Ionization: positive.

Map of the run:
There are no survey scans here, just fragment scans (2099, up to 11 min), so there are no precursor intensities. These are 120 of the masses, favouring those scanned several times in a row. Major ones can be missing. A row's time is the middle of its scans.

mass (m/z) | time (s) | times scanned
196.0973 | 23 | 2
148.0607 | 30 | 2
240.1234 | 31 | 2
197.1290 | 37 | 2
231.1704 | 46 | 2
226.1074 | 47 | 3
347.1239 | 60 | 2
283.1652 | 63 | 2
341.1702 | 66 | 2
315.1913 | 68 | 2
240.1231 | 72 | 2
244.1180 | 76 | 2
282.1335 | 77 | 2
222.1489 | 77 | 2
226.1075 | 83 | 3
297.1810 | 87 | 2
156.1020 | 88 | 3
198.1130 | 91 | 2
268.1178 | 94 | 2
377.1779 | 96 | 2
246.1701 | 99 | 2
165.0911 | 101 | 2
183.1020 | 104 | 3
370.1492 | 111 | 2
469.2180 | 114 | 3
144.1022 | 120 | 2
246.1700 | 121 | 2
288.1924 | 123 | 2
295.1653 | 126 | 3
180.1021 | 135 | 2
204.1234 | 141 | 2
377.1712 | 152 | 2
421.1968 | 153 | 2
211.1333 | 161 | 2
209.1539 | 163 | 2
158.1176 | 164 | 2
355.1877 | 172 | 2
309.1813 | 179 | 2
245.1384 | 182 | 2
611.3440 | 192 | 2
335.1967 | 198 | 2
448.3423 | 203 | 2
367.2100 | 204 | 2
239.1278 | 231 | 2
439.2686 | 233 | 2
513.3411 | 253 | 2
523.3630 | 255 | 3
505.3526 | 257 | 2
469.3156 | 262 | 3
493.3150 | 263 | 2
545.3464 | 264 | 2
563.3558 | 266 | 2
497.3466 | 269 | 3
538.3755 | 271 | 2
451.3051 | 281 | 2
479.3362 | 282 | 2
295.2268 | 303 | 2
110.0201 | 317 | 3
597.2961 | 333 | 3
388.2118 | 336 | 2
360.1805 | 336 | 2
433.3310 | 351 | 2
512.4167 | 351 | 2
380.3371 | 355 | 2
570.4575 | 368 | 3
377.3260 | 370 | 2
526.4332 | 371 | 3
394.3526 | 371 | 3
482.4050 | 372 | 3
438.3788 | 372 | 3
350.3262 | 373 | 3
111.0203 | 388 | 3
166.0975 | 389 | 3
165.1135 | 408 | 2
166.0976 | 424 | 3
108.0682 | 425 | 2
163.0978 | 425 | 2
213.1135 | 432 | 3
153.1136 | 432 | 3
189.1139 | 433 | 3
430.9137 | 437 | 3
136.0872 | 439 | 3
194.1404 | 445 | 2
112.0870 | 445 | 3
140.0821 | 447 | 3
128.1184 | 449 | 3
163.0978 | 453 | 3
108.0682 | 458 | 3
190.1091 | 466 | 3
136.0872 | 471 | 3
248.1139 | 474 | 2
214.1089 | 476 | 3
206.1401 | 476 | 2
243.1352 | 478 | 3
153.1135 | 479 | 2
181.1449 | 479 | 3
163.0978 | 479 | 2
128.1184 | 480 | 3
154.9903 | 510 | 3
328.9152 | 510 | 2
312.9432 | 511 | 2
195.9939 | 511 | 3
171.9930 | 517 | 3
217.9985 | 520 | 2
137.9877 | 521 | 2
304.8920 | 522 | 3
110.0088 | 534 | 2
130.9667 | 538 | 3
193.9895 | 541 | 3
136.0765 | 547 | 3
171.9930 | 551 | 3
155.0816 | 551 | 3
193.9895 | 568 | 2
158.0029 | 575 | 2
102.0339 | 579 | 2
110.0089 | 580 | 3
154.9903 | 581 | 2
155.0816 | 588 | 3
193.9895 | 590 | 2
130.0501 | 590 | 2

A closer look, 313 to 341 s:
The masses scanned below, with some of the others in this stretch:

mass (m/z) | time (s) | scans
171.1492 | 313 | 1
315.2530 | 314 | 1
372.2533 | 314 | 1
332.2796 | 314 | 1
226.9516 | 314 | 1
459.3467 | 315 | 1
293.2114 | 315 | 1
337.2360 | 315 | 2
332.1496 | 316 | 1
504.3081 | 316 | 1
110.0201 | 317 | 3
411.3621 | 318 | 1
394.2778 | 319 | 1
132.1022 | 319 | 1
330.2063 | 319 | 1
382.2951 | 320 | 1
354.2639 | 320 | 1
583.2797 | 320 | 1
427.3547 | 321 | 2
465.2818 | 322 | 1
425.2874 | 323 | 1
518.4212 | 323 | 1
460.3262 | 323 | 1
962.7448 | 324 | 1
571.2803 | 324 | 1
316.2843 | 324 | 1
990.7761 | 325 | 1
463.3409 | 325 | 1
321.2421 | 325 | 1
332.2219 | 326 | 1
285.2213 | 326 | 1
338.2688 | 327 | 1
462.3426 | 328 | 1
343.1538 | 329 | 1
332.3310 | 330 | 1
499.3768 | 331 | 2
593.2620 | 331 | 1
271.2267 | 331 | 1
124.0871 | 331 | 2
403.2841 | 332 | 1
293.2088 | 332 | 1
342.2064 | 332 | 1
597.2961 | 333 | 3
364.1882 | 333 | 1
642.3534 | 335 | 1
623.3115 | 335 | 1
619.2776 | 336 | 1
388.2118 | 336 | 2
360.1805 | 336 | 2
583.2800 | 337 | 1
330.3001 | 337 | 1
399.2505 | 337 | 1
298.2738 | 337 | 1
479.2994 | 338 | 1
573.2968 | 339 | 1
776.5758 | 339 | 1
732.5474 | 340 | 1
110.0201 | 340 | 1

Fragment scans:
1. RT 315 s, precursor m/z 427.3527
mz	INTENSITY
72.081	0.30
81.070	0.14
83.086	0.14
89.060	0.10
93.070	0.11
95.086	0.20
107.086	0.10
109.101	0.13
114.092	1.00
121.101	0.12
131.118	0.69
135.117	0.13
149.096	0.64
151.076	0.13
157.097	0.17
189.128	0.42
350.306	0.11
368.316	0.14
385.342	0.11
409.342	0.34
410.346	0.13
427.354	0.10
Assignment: Ion C24H47N2O4+, likely [M+H]+ of C24H46N2O4; structure open. Estimated probability 0.92.
Peak formulas, by exact mass: 427.354 C24H47N2O4+ precursor | 409.342 C24H45N2O3+ (H2O lost) | 385.342 C22H45N2O3+ (C2H2O lost) | 368.316 C22H42NO3+ (C2H5NO lost) | 350.306 C22H40NO2+ (C2H7NO2 lost) | 189.128 C13H17O+ | 157.097 C7H13N2O2+ | 151.076 C9H11O2+ | 149.096 C10H13O+ | 135.117 C10H15+ | 131.118 C6H15N2O+ | 121.101 C9H13+ | 114.092 C6H12NO+ | 109.101 C8H13+ | 107.086 C8H11+ | 95.086 C7H11+ | 93.070 C7H9+ | 83.086 C6H11+ | 81.070 C6H9+ | 72.081 C4H10N+

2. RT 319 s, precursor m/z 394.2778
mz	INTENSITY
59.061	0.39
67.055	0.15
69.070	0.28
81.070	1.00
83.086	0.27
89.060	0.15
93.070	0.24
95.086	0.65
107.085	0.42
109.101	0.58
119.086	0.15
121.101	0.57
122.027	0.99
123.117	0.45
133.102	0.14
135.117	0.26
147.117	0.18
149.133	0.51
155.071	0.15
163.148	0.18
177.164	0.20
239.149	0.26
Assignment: Tentatively S-geranylgeranyl-cysteine, CC(C)=CCCC(C)=CCCC(C)=CCCC(C)=CCSCC(N)C(=O)O (C23H39NO2S, [M+H]+). Estimated probability 0.56. Class: Prenol lipids.
Chance of each structure for C23H39NO2S [M+H]+: S-geranylgeranyl-cysteine, CC(C)=CCCC(C)=CCCC(C)=CCCC(C)=CCSCC(N)C(=O)O (0.56) | CC(C)=CCCC(C)=CCC(C=C(C)CCC=C(C)C)SCC(N)C(=O)O (0.06) | CC(C)=CCCC(C)=CCCC(C)=CCCC(C)=CCNC(CS)C(=O)O (0.05) | CC(C)=CCCC(C)=CCCC(C)=CCCC(C)=CCOC(=O)C(N)CS (0.03) | not listed (0.30)
Peak formulas, by exact mass: 177.164 C13H21+ | 163.148 C12H19+ | 149.133 C11H17+ | 147.117 C11H15+ | 135.117 C10H15+ | 133.102 C10H13+ | 123.117 C9H15+ | 122.027 C3H8NO2S+ | 121.101 C9H13+ | 119.086 C9H11+ | 109.101 C8H13+ | 107.085 C8H11+ | 95.086 C7H11+ | 93.070 C7H9+ | 83.086 C6H11+ | 81.070 C6H9+ | 69.070 C5H9+ | 67.055 C5H7+

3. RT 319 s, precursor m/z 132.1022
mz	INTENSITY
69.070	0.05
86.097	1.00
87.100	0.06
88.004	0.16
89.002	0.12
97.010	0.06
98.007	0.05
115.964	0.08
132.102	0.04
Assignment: Ion C6H14NO2+, likely [M+H]+ of C6H13NO2; structure open. Estimated probability 0.99.
Chance of each structure for C6H13NO2 [M+H]+: Leucine, CC(C)CC(N)C(=O)O (0.13) | Isoleucine, CCC(C)C(N)C(=O)O (0.06) | Norleucine, CCCCC(N)C(=O)O (0.04) | not listed (0.77)
Peak formulas, by exact mass: 132.102 C6H14NO2+ precursor | 86.097 C5H12N+ (CH2O2 lost) | 69.070 C5H9+ (CH5NO2 lost)

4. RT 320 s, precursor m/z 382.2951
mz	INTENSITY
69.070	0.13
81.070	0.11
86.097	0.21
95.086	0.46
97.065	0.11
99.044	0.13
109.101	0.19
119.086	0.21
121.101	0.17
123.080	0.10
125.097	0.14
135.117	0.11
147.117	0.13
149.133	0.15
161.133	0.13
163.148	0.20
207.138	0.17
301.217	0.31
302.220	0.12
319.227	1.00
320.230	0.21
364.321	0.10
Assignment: Ion formula C22H40NO4+; adduct and structure open. Estimated probability 0.91.
Peak formulas, by exact mass: 319.227 C20H31O3+ | 301.217 C20H29O2+ | 207.138 C13H19O2+ | 163.148 C12H19+ | 161.133 C12H17+ | 149.133 C11H17+ | 147.117 C11H15+ | 135.117 C10H15+ | 125.097 C8H13O+ | 123.080 C8H11O+ | 121.101 C9H13+ | 119.086 C9H11+ | 109.101 C8H13+ | 99.044 C5H7O2+ | 97.065 C6H9O+ | 95.086 C7H11+ | 81.070 C6H9+ | 69.070 C5H9+

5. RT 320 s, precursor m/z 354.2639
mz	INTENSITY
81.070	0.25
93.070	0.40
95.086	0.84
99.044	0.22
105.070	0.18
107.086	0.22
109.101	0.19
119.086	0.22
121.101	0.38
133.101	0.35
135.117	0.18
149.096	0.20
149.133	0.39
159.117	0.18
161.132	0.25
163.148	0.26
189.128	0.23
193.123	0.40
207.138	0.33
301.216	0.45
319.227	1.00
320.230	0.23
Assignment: Ion C20H36NO4+, likely [M+NH4]+ of C20H32O4; structure open. Estimated probability 0.98.
Peak formulas, by exact mass: 319.227 C20H31O3+ (H2O + NH3 lost) | 301.216 C20H29O2+ (2 H2O + NH3 lost) | 207.138 C13H19O2+ | 193.123 C12H17O2+ | 189.128 C13H17O+ | 163.148 C12H19+ | 161.132 C12H17+ | 159.117 C12H15+ | 149.133 C11H17+ | 149.096 C10H13O+ | 135.117 C10H15+ | 133.101 C10H13+ | 121.101 C9H13+ | 119.086 C9H11+ | 109.101 C8H13+ | 107.086 C8H11+ | 105.070 C8H9+ | 99.044 C5H7O2+ | 95.086 C7H11+ | 93.070 C7H9+ | 81.070 C6H9+

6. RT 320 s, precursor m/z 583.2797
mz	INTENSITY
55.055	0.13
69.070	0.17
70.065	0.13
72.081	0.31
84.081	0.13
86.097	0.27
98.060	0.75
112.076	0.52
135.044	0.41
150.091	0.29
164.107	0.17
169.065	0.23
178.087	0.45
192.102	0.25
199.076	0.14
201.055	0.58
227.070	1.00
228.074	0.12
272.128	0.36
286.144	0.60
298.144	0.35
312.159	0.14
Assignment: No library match. Formula candidates: C35H39N2O6+ 0.15. By mass alone: 164.107 C10H14NO+, 150.091 C9H12NO+, 112.076 C6H10NO+, 98.060 C5H8NO+, 86.097 C5H12N+, 84.081 C5H10N+, 72.081 C4H10N+, 70.065 C4H8N+, 69.070 C5H9+, 55.055 C4H7+. Often a marker: 86.097 (leucine or isoleucine immonium); isomers are possible.

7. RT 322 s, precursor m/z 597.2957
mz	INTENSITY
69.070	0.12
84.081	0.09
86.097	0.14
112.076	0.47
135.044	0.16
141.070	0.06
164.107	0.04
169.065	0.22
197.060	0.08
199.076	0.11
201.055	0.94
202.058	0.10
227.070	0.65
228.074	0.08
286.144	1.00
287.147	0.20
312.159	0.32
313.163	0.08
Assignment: Ion formula C36H41N2O6+; adduct and structure open. Estimated probability 0.98.
Peak formulas, by exact mass: 312.159 C19H22NO3+ | 286.144 C17H20NO3+ | 227.070 C14H11O3+ | 201.055 C12H9O3+ | 199.076 C13H11O2+ | 197.060 C13H9O2+ | 169.065 C12H9O+ | 164.107 C10H14NO+ | 141.070 C11H9+ | 135.044 C8H7O2+ | 112.076 C6H10NO+ | 86.097 C5H12N+ | 84.081 C5H10N+ | 69.070 C5H9+

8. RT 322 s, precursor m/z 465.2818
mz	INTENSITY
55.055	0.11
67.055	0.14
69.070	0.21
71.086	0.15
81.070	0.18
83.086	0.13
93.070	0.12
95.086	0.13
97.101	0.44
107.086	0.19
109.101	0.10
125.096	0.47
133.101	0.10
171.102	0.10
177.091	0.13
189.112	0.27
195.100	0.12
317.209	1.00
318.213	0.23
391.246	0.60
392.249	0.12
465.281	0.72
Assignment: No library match. Formula candidates: C24H42NaO7+ 0.13. By mass alone: 171.102 C9H15O3+, 133.101 C10H13+, 125.096 C8H13O+, 109.101 C8H13+, 107.086 C8H11+, 97.101 C7H13+, 95.086 C7H11+, 93.070 C7H9+, 83.086 C6H11+, 81.070 C6H9+, 71.086 C5H11+, 69.070 C5H9+, 67.055 C5H7+, 55.055 C4H7+.

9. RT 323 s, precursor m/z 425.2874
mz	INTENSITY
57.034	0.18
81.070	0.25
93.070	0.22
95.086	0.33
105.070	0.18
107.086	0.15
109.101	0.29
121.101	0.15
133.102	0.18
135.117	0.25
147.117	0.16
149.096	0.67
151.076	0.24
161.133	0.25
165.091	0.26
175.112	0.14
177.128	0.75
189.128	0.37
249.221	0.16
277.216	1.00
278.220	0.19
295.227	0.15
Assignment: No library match. Formula: undetermined. By mass alone: 161.133 C12H17+, 149.096 C10H13O+, 147.117 C11H15+, 135.117 C10H15+, 133.102 C10H13+, 121.101 C9H13+, 109.101 C8H13+, 107.086 C8H11+, 105.070 C8H9+, 95.086 C7H11+, 93.070 C7H9+, 81.070 C6H9+, 57.034 C3H5O+.

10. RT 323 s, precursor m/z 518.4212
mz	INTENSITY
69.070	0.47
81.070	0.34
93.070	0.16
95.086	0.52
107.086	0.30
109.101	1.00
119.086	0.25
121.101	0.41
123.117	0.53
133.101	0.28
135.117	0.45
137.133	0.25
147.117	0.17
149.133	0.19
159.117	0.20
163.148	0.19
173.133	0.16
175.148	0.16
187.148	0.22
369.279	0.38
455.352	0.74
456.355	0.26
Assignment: Ion C32H56NO4+, likely [M+NH4]+ of C32H52O4; structure open. Estimated probability 0.97.
Peak formulas, by exact mass: 455.352 C30H47O3+ | 187.148 C14H19+ | 175.148 C13H19+ | 173.133 C13H17+ | 163.148 C12H19+ | 159.117 C12H15+ | 149.133 C11H17+ | 147.117 C11H15+ | 137.133 C10H17+ | 135.117 C10H15+ | 133.101 C10H13+ | 123.117 C9H15+ | 121.101 C9H13+ | 119.086 C9H11+ | 109.101 C8H13+ | 107.086 C8H11+ | 95.086 C7H11+ | 93.070 C7H9+ | 81.070 C6H9+ | 69.070 C5H9+

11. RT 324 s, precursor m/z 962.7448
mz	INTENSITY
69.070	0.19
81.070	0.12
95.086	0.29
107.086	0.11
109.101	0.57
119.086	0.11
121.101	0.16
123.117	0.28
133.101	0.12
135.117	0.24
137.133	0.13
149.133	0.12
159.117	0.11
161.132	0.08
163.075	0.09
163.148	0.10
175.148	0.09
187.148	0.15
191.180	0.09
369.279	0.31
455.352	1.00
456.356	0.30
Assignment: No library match. Formula: undetermined. By mass alone: 163.148 C12H19+, 161.132 C12H17+, 159.117 C12H15+, 149.133 C11H17+, 137.133 C10H17+, 135.117 C10H15+, 133.101 C10H13+, 123.117 C9H15+, 121.101 C9H13+, 119.086 C9H11+, 109.101 C8H13+, 107.086 C8H11+, 95.086 C7H11+, 81.070 C6H9+, 69.070 C5H9+.

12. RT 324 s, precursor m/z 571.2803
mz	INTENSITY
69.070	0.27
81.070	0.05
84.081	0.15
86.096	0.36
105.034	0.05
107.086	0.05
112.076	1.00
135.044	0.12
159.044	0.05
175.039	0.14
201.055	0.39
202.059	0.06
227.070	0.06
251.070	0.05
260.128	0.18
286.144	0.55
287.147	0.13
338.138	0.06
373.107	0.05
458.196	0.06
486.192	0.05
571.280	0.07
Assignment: Ion formula C34H39N2O6+; adduct and structure open. Estimated probability 0.99.
Peak formulas, by exact mass: 571.280 C34H39N2O6+ precursor | 486.192 C29H28NO6+ (C5H11N lost) | 458.196 C28H28NO5+ | 373.107 C23H17O5+ | 338.138 C20H20NO4+ | 286.144 C17H20NO3+ | 260.128 C15H18NO3+ | 251.070 C16H11O3+ | 227.070 C14H11O3+ | 201.055 C12H9O3+ | 175.039 C10H7O3+ | 159.044 C10H7O2+ | 135.044 C8H7O2+ | 112.076 C6H10NO+ | 107.086 C8H11+ | 105.034 C7H5O+ | 86.096 C5H12N+ | 84.081 C5H10N+ | 81.070 C6H9+ | 69.070 C5H9+

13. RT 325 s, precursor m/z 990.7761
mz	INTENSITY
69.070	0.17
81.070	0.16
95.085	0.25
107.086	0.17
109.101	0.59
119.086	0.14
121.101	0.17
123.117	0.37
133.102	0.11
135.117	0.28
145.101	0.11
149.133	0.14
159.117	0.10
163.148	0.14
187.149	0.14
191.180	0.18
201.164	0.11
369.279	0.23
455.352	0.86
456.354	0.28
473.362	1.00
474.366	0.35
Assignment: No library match. Formula: undetermined. By mass alone: 163.148 C12H19+, 159.117 C12H15+, 149.133 C11H17+, 145.101 C11H13+, 135.117 C10H15+, 133.102 C10H13+, 123.117 C9H15+, 121.101 C9H13+, 119.086 C9H11+, 109.101 C8H13+, 107.086 C8H11+, 95.085 C7H11+, 81.070 C6H9+, 69.070 C5H9+.

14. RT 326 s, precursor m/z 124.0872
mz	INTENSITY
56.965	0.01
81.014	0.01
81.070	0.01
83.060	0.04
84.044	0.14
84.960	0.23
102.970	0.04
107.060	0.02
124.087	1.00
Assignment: Best ion formula, uncertain: C6H10N3+. May be an in-source fragment.

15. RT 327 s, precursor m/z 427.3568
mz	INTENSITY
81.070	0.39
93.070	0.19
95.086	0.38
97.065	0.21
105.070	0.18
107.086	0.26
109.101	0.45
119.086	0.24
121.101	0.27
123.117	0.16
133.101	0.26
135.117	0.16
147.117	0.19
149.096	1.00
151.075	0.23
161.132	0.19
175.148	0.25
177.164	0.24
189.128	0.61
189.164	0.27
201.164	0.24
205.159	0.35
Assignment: Ion formula C29H47O2+; adduct and structure open. Estimated probability 0.99.
Chance of each structure for C29H46O2 [M+H]+: Cholesta-3,5-dien-3-ol acetate, CC(=O)OC1=CC2=CCC3C(CCC4(C)C(C(C)CCCC(C)C)CCC34)C2(C)CC1 (0.26) | not listed (0.74)
Peak formulas, by exact mass: 205.159 C14H21O+ | 201.164 C15H21+ | 189.164 C14H21+ | 189.128 C13H17O+ | 177.164 C13H21+ | 175.148 C13H19+ | 161.132 C12H17+ | 151.075 C9H11O2+ | 149.096 C10H13O+ | 147.117 C11H15+ | 135.117 C10H15+ | 133.101 C10H13+ | 123.117 C9H15+ | 121.101 C9H13+ | 119.086 C9H11+ | 109.101 C8H13+ | 107.086 C8H11+ | 105.070 C8H9+ | 97.065 C6H9O+ | 95.086 C7H11+ | 93.070 C7H9+ | 81.070 C6H9+

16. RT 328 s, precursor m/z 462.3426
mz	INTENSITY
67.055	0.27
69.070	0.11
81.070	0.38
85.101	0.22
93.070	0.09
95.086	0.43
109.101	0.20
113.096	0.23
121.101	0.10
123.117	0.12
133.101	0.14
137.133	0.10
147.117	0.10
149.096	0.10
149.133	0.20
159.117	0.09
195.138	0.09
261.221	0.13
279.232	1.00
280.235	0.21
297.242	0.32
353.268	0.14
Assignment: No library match. Formula candidates: C24H48NO7+ 0.29. By mass alone: 159.117 C12H15+, 149.133 C11H17+, 149.096 C10H13O+, 147.117 C11H15+, 137.133 C10H17+, 133.101 C10H13+, 123.117 C9H15+, 121.101 C9H13+, 113.096 C7H13O+, 109.101 C8H13+, 95.086 C7H11+, 93.070 C7H9+, 85.101 C6H13+, 81.070 C6H9+, 69.070 C5H9+, 67.055 C5H7+.

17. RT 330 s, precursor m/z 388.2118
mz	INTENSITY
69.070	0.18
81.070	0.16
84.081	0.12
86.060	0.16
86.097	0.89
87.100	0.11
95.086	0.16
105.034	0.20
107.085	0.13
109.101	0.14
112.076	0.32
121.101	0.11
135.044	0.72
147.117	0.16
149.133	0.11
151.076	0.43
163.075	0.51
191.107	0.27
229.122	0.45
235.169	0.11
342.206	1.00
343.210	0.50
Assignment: Ion formula C22H30NO5+; adduct and structure open. Estimated probability 1.00.
Peak formulas, by exact mass: 342.206 C21H28NO3+ (CH2O2 lost) | 235.169 C15H23O2+ | 229.122 C15H17O2+ | 191.107 C12H15O2+ | 163.075 C10H11O2+ | 151.076 C9H11O2+ | 149.133 C11H17+ | 147.117 C11H15+ | 135.044 C8H7O2+ | 121.101 C9H13+ | 112.076 C6H10NO+ | 109.101 C8H13+ | 107.085 C8H11+ | 105.034 C7H5O+ | 95.086 C7H11+ | 86.097 C5H12N+ | 86.060 C4H8NO+ | 84.081 C5H10N+ | 81.070 C6H9+ | 69.070 C5H9+

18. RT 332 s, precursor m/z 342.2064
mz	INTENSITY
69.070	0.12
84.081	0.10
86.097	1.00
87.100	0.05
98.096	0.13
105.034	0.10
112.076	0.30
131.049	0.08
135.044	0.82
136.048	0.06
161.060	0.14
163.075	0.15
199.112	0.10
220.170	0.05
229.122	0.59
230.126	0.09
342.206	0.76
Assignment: Putatively Pipernonaline (C21H27NO3, [M+H]+): O=C(C=CCCCCC=Cc1ccc2c(c1)OCO2)N1CCCCC1.
Peak formulas, by exact mass: 342.206 C21H28NO3+ precursor | 229.122 C15H17O2+ | 220.170 C14H22NO+ | 199.112 C14H15O+ | 161.060 C10H9O2+ | 135.044 C8H7O2+ | 131.049 C9H7O+ | 112.076 C6H10NO+ | 98.096 C6H12N+ | 86.097 C5H12N+ | 84.081 C5H10N+ tetrahydropyridinium (piperidine type) | 69.070 C5H9+

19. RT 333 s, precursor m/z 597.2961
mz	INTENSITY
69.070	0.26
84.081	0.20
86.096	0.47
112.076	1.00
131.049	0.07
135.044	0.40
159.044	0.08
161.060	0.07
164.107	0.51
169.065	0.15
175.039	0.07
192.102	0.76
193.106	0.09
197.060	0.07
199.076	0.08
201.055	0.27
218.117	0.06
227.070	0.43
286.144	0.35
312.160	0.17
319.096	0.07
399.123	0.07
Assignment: Ion C36H41N2O6+, likely [M+H]+ of C36H40N2O6; structure open. Estimated probability 0.99. Class: Benzodioxoles.
Peak formulas, by exact mass: 399.123 C25H19O5+ | 319.096 C20H15O4+ | 312.160 C19H22NO3+ | 286.144 C17H20NO3+ | 227.070 C14H11O3+ | 218.117 C13H16NO2+ | 201.055 C12H9O3+ | 199.076 C13H11O2+ | 197.060 C13H9O2+ | 192.102 C11H14NO2+ | 175.039 C10H7O3+ | 169.065 C12H9O+ | 164.107 C10H14NO+ | 161.060 C10H9O2+ | 159.044 C10H7O2+ | 135.044 C8H7O2+ | 131.049 C9H7O+ | 112.076 C6H10NO+ | 86.096 C5H12N+ | 84.081 C5H10N+ | 69.070 C5H9+

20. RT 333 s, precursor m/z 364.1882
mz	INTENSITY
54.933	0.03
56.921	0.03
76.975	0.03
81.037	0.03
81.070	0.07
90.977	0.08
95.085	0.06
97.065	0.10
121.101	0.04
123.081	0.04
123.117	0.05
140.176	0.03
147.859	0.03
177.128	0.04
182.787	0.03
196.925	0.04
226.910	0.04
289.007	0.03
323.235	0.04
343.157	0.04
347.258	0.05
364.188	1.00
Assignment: Elutes with scan 18, and the two masses fit one molecule, C21H27NO3, as [M+H]+ there and [M+Na]+ here. The ion is then C21H27NNaO3+.

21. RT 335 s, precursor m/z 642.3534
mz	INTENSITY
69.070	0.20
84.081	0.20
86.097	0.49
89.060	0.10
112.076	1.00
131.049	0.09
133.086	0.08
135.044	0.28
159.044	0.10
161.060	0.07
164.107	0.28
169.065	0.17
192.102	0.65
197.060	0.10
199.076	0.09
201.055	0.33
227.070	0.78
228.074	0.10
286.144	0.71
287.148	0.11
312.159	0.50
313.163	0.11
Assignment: Ion C38H48N3O6+, likely [M+H]+ of C38H47N3O6; structure open. Estimated probability 0.78.
Peak formulas, by exact mass: 312.159 C19H22NO3+ | 286.144 C17H20NO3+ | 227.070 C14H11O3+ | 201.055 C12H9O3+ | 199.076 C13H11O2+ | 197.060 C13H9O2+ | 192.102 C11H14NO2+ | 169.065 C12H9O+ | 164.107 C10H14NO+ | 161.060 C10H9O2+ | 159.044 C10H7O2+ | 135.044 C8H7O2+ | 131.049 C9H7O+ | 112.076 C6H10NO+ | 86.097 C5H12N+ | 84.081 C5H10N+ | 69.070 C5H9+

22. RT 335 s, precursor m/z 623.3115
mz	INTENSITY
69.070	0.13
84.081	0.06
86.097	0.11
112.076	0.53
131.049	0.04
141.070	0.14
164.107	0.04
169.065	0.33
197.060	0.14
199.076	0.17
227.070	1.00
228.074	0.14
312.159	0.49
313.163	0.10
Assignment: Ion formula C38H43N2O6+; adduct and structure open. Estimated probability 0.99. Class: Benzodioxoles.
Peak formulas, by exact mass: 312.159 C19H22NO3+ | 227.070 C14H11O3+ | 199.076 C13H11O2+ | 197.060 C13H9O2+ | 169.065 C12H9O+ | 164.107 C10H14NO+ | 141.070 C11H9+ | 131.049 C9H7O+ | 112.076 C6H10NO+ | 86.097 C5H12N+ | 84.081 C5H10N+ | 69.070 C5H9+

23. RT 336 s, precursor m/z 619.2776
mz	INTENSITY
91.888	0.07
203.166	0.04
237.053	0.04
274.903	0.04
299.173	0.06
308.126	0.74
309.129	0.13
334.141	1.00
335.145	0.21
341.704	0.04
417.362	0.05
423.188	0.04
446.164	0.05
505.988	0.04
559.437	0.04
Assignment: Elutes with scan 19, and together they fit one molecule, C36H40N2O6, as [M+H]+ there and [M+Na]+ here. The ion is then C36H40N2NaO6+.
Peak formulas, by exact mass: 423.188 C22H28N2NaO5+ | 334.141 C19H21NNaO3+ | 308.126 C17H19NNaO3+ | 299.173 C16H24N2NaO2+ | 237.053 C13H10NaO3+

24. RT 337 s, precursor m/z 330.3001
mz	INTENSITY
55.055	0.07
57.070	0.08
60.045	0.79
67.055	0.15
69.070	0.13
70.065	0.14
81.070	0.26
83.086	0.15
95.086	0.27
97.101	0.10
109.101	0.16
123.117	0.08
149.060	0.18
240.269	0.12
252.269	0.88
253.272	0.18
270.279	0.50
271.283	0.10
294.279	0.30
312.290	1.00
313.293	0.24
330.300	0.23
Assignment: Ion C19H40NO3+, likely [M+H]+ of C19H39NO3; structure open. Estimated probability 0.97.
Peak formulas, by exact mass: 330.300 C19H40NO3+ precursor | 312.290 C19H38NO2+ (H2O lost) | 294.279 C19H36NO+ (2 H2O lost) | 270.279 C17H36NO+ (C2H4O2 lost) | 252.269 C17H34N+ (C2H6O3 lost) | 240.269 C16H34N+ (C3H6O3 lost) | 123.117 C9H15+ | 109.101 C8H13+ | 97.101 C7H13+ | 95.086 C7H11+ | 83.086 C6H11+ | 81.070 C6H9+ | 70.065 C4H8N+ | 69.070 C5H9+ | 67.055 C5H7+ | 60.045 C2H6NO+ | 57.070 C4H9+ | 55.055 C4H7+

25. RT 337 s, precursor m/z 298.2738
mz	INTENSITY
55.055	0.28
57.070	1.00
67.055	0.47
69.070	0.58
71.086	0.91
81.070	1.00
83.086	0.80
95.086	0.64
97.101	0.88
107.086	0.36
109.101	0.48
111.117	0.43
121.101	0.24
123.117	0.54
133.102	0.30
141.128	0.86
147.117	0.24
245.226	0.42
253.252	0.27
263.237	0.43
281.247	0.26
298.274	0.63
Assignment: Ion formula C18H36NO2+; adduct and structure open. Estimated probability 1.00. Class: Fatty Acyls.
Peak formulas, by exact mass: 298.274 C18H36NO2+ precursor | 281.247 C18H33O2+ (NH3 lost) | 263.237 C18H31O+ (H2O + NH3 lost) | 253.252 C17H33O+ (CH3NO lost) | 245.226 C18H29+ (2 H2O + NH3 lost) | 147.117 C11H15+ | 141.128 C9H17O+ | 133.102 C10H13+ | 123.117 C9H15+ | 121.101 C9H13+ | 111.117 C8H15+ | 109.101 C8H13+ | 107.086 C8H11+ | 97.101 C7H13+ | 95.086 C7H11+ | 83.086 C6H11+ | 81.070 C6H9+ | 71.086 C5H11+ | 69.070 C5H9+ | 67.055 C5H7+ | 57.070 C4H9+ | 55.055 C4H7+

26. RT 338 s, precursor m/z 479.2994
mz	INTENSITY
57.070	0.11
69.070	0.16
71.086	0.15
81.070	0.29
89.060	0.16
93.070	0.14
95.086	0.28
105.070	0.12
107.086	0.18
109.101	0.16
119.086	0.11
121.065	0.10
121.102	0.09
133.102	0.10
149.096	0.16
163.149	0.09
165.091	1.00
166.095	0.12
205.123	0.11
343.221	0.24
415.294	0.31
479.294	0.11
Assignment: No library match. Formula: undetermined. By mass alone: 163.149 C12H19+, 149.096 C10H13O+, 133.102 C10H13+, 121.102 C9H13+, 121.065 C8H9O+, 119.086 C9H11+, 109.101 C8H13+, 107.086 C8H11+, 105.070 C8H9+, 95.086 C7H11+, 93.070 C7H9+, 89.060 C4H9O2+, 81.070 C6H9+, 71.086 C5H11+, 69.070 C5H9+, 57.070 C4H9+. Often a marker: 89.060 (polyethylene glycol unit); isomers are possible.

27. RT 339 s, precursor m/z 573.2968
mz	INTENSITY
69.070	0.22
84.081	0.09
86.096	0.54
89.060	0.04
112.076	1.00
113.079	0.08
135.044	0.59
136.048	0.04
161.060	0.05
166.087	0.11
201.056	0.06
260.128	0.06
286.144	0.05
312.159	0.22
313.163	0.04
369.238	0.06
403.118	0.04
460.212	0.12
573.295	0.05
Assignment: Ion C34H41N2O6+, likely [M+H]+ of C34H40N2O6; structure open. Estimated probability 0.97.
Peak formulas, by exact mass: 573.295 C34H41N2O6+ precursor | 460.212 C28H30NO5+ | 403.118 C24H19O6+ | 369.238 C19H33N2O5+ | 312.159 C19H22NO3+ | 286.144 C17H20NO3+ | 260.128 C15H18NO3+ | 201.056 C12H9O3+ | 166.087 C9H12NO2+ | 161.060 C10H9O2+ | 135.044 C8H7O2+ | 112.076 C6H10NO+ | 86.096 C5H12N+ | 84.081 C5H10N+ | 69.070 C5H9+

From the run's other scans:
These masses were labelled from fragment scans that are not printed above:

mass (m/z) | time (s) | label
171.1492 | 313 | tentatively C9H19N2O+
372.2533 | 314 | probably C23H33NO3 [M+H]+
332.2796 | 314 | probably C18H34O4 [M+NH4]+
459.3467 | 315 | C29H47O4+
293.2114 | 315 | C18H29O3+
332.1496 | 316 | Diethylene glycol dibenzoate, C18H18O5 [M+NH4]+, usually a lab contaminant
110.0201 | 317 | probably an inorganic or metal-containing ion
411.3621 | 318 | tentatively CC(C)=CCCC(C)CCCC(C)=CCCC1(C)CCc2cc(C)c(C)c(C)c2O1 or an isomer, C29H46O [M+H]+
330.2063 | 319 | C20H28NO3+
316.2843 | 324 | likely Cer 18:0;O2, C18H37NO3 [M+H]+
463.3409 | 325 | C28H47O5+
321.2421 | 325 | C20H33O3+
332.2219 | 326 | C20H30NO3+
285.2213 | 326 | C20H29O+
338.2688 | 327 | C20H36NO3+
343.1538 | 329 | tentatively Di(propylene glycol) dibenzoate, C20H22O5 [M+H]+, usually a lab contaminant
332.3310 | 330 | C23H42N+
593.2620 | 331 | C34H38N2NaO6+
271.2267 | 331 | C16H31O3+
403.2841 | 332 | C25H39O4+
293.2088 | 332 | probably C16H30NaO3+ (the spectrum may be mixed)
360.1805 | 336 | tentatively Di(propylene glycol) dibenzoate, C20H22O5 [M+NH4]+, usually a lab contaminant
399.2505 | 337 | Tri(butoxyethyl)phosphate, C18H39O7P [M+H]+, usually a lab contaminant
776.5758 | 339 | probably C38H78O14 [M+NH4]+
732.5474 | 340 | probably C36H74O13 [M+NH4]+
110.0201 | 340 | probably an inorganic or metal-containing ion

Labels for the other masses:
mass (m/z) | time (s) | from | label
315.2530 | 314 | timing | probably [M+H]+ of the molecule that gives 332.2796 (C18H34O4)
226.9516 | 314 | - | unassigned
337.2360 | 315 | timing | probably [M+H]+ of the molecule that gives 354.2639 (C20H32O4)
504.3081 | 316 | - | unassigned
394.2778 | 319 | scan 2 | tentatively S-geranylgeranyl-cysteine, C23H39NO2S [M+H]+
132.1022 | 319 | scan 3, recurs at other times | probably C6H13NO2 [M+H]+ (perhaps background, or a peak's tail)
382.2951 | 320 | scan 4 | C22H40NO4+
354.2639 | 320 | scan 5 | probably C20H32O4 [M+NH4]+
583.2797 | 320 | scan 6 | unassigned
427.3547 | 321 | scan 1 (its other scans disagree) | probably C24H46N2O4 [M+H]+
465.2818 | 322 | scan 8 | unassigned
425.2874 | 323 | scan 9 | unassigned
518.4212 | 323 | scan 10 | probably C32H52O4 [M+NH4]+
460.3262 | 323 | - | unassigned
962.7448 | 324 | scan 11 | unassigned
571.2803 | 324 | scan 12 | C34H39N2O6+
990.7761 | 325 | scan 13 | unassigned
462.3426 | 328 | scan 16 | unassigned
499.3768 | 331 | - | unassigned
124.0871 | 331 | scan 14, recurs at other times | tentatively C6H10N3+ (perhaps background, or a peak's tail)
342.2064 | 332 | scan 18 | putatively Pipernonaline, C21H27NO3 [M+H]+
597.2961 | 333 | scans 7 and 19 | probably C36H40N2O6 [M+H]+
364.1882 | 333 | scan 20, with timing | probably [M+Na]+ of the molecule that gives 342.2064 (putatively Pipernonaline)
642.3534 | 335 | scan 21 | probably C38H47N3O6 [M+H]+
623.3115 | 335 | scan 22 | C38H43N2O6+
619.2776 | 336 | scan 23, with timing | probably [M+Na]+ of the molecule that gives 597.2961 (C36H40N2O6)
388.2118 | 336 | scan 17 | C22H30NO5+
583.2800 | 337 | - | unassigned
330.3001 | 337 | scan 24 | probably C19H39NO3 [M+H]+
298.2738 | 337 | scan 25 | C18H36NO2+
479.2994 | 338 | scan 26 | unassigned
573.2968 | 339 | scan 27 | probably C34H40N2O6 [M+H]+

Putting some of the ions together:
- At 314 s, 2 masses probably come from one molecule, C18H34O4: 332.2796 [M+NH4]+ and 315.2530 [M+H]+.
- At 320 s, 2 masses probably come from one molecule, C20H32O4: 354.2639 [M+NH4]+ and 337.2360 [M+H]+.
- At 332 s, 2 masses probably come from one molecule, putatively Pipernonaline (C21H27NO3): 342.2064 [M+H]+ and 364.1882 [M+Na]+.
- At 333 s, 2 masses probably come from one molecule, C36H40N2O6: 597.2961 [M+H]+ and 619.2776 [M+Na]+.